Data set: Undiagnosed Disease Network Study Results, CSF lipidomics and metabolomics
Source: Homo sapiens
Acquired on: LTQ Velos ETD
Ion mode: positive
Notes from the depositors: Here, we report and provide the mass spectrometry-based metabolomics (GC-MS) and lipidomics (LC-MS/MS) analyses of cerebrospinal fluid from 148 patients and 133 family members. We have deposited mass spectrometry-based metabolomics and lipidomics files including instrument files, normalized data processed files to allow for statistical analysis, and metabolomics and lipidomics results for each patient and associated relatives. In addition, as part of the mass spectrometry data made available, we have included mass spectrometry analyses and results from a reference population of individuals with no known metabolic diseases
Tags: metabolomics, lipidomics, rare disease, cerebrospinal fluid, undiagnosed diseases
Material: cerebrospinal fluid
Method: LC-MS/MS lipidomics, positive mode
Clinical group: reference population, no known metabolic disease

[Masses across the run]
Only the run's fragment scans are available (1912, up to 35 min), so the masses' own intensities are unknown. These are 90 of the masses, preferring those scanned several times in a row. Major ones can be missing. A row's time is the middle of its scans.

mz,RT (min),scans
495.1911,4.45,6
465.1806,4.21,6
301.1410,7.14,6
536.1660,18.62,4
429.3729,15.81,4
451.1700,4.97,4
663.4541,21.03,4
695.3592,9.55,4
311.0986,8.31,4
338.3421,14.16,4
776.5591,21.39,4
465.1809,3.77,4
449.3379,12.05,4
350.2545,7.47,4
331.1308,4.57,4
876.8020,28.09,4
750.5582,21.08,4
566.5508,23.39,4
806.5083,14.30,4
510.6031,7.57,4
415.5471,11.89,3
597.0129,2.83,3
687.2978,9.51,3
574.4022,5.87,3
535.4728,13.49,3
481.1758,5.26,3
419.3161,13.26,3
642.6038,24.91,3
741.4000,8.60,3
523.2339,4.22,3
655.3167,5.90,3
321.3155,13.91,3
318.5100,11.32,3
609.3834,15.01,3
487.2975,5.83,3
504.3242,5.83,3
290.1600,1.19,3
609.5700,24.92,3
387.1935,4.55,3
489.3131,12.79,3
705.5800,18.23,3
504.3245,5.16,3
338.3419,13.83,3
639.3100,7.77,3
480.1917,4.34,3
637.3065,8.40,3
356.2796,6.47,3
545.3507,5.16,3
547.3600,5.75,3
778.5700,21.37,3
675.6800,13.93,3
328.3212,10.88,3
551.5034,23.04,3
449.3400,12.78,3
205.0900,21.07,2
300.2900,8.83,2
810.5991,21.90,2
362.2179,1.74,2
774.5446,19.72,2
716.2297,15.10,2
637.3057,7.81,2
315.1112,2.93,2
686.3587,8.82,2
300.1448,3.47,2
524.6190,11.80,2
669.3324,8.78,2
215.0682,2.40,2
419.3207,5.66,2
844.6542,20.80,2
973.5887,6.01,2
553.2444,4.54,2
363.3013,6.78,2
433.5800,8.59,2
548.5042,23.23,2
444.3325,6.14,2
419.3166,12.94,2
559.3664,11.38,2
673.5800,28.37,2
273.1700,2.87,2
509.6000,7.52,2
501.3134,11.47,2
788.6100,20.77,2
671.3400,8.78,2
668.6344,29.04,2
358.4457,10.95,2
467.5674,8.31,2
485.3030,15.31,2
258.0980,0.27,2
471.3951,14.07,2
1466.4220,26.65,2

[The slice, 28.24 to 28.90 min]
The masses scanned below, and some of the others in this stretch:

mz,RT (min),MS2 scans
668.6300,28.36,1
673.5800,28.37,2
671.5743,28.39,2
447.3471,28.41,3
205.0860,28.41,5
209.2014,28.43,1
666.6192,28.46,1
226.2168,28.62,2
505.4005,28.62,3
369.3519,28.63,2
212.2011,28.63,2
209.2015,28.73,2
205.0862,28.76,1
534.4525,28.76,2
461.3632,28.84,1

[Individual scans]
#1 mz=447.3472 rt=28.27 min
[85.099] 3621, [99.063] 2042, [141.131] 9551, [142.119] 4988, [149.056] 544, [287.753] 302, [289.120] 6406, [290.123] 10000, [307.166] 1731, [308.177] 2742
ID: Tentative composition C28H47O4+. Some main peaks are unassigned, so the spectrum may be mixed.

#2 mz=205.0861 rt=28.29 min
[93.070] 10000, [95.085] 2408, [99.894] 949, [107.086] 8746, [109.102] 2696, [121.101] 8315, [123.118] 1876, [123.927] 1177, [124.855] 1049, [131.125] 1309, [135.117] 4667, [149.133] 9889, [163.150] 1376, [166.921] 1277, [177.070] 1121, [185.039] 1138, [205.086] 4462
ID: Ion formula C12H13O3+; adduct and structure open.

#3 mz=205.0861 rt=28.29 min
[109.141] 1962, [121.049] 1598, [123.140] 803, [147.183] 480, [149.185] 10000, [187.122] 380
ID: Tentative composition C12H13O3+. This scan alone may not settle the call. Some main peaks are unassigned, so the spectrum may be mixed.

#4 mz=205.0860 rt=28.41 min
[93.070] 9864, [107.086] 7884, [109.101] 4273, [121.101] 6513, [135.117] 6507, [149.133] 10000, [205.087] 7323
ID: Ion formula C12H13O3+; adduct and structure open.
Fragment ions:
  205.087 precursor
  121.101 C9H13+ loss of C3O3
  107.086 C8H11+ loss of C4H2O3
  93.070 C7H9+ loss of C5H4O3

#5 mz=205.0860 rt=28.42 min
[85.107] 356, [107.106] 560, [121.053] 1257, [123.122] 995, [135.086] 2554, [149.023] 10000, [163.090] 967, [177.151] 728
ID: C12H13O3+; most likely C12H12O3 as [M+H]+. No structure assigned.
Fragment ions:
  149.023 C8H5O3+ loss of C4H8

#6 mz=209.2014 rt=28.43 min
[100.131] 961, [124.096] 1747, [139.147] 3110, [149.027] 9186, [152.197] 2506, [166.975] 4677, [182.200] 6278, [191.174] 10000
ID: Ion formula C13H25N2+; adduct and structure open. This scan alone may not settle the call. Some main peaks are unassigned, so the spectrum may be mixed.

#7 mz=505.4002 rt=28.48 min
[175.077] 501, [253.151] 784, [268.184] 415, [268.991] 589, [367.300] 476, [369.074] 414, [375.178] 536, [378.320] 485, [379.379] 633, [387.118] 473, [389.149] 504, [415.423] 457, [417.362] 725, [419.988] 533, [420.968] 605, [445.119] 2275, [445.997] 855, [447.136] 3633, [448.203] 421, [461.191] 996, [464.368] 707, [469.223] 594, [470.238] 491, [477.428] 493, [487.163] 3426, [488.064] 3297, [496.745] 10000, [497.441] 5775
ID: Tentative composition C30H53N2O4+. This scan alone may not settle the call. Some main peaks are unassigned, so the spectrum may be mixed.

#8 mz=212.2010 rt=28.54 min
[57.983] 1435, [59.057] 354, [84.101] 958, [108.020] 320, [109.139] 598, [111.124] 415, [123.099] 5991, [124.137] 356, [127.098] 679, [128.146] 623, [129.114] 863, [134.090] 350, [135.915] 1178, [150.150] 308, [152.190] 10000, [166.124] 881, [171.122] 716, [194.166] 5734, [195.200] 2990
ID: Tentative composition C13H26NO+. Some main peaks are unassigned, so the spectrum may be mixed.

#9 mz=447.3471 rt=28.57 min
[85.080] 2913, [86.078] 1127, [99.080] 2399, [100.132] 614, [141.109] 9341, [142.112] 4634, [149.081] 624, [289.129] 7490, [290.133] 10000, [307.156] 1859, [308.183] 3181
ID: Tentative composition C28H47O4+. Some main peaks are unassigned, so the spectrum may be mixed.

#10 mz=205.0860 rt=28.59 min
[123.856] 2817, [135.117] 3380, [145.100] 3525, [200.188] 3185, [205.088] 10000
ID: Ion formula C12H13O3+; adduct and structure open. This scan alone may not settle the call.

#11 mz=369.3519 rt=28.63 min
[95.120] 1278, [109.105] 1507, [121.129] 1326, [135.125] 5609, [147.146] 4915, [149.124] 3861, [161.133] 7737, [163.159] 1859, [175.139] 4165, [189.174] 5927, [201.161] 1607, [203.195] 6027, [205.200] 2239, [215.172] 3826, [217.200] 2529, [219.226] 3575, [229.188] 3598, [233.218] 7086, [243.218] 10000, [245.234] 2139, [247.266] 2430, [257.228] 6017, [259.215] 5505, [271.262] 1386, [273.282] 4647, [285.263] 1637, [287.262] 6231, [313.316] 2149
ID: Tentative composition C27H45+. This scan alone may not settle the call. Some main peaks are unassigned, so the spectrum may be mixed.

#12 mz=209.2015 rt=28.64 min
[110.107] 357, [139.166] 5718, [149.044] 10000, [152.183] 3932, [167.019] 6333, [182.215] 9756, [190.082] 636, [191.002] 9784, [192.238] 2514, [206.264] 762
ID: Ion formula C13H25N2+; adduct and structure open. This scan alone may not settle the call. Some main peaks are unassigned, so the spectrum may be mixed.

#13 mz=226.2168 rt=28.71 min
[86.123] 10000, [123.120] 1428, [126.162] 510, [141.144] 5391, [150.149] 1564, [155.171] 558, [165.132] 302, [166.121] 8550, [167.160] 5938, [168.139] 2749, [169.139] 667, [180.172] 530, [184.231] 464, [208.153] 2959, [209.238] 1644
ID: Tentative composition C14H28NO+. This scan alone may not settle the call. Some main peaks are unassigned, so the spectrum may be mixed.

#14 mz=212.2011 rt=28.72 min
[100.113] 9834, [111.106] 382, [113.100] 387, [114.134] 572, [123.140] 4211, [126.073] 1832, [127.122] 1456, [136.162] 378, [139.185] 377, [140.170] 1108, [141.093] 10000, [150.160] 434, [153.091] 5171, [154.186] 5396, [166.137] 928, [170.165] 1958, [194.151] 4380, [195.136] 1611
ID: Tentative composition C13H26NO+. Some main peaks are unassigned, so the spectrum may be mixed.

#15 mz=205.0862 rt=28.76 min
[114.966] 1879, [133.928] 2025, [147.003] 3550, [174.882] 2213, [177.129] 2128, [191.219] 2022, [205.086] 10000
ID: Tentative composition C12H13O3+. This scan alone may not settle the call.

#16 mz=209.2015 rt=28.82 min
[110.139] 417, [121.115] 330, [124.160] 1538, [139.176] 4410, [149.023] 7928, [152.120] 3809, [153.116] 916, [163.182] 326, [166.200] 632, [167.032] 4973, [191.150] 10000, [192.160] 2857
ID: Tentative composition C13H25N2+. This scan alone may not settle the call. Some main peaks are unassigned, so the spectrum may be mixed.

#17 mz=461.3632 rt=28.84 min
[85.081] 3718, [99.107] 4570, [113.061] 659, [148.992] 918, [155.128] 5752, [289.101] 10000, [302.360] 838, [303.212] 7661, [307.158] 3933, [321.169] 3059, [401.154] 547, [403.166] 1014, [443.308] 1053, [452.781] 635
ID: Tentative composition C29H49O4+. Another ion of the same compound would help confirm this. Some main peaks are unassigned, so the spectrum may be mixed.

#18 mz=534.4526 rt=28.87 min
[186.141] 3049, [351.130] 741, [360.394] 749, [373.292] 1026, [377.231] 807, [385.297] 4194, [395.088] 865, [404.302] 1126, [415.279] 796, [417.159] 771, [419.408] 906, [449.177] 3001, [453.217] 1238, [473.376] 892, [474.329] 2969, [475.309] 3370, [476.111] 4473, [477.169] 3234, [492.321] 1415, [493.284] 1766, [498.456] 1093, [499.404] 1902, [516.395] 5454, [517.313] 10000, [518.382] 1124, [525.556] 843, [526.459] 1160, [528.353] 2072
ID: Tentative composition C33H60NO4+. This scan alone may not settle the call.

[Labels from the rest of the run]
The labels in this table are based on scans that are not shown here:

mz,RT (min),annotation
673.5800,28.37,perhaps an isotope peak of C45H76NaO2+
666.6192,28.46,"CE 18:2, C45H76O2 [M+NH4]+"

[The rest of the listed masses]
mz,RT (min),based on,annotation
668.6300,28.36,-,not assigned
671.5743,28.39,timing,probably [M+Na]+ of the molecule that gives 666.6192 (CE 18:2)
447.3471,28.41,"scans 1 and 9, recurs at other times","tentatively C28H47O4+ (the spectrum may be mixed) (perhaps background, or a peak's tail)"
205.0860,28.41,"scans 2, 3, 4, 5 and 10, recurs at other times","probably C12H12O3 [M+H]+ (perhaps background, or a peak's tail)"
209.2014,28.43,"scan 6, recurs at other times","probably C13H25N2+ (the spectrum may be mixed) (perhaps background, or a peak's tail)"
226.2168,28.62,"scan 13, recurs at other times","tentatively C14H28NO+ (the spectrum may be mixed) (perhaps background, or a peak's tail)"
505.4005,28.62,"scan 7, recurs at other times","tentatively C30H53N2O4+ (the spectrum may be mixed) (perhaps background, or a peak's tail)"
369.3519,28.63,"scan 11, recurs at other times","tentatively C27H45+ (the spectrum may be mixed) (perhaps background, or a peak's tail)"
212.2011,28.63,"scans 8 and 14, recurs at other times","tentatively C13H26NO+ (the spectrum may be mixed) (perhaps background, or a peak's tail)"
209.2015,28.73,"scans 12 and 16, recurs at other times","probably C13H25N2+ (the spectrum may be mixed) (perhaps background, or a peak's tail)"
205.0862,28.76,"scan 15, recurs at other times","tentatively C12H13O3+ (perhaps background, or a peak's tail)"
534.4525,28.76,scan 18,tentatively C33H60NO4+
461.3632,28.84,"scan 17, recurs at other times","tentatively C29H49O4+ (the spectrum may be mixed) (perhaps background, or a peak's tail)"

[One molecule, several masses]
- At 28.46 min, 2 masses probably come from one molecule, CE 18:2 (C45H76O2): 666.6192 [M+NH4]+ and 671.5743 [M+Na]+.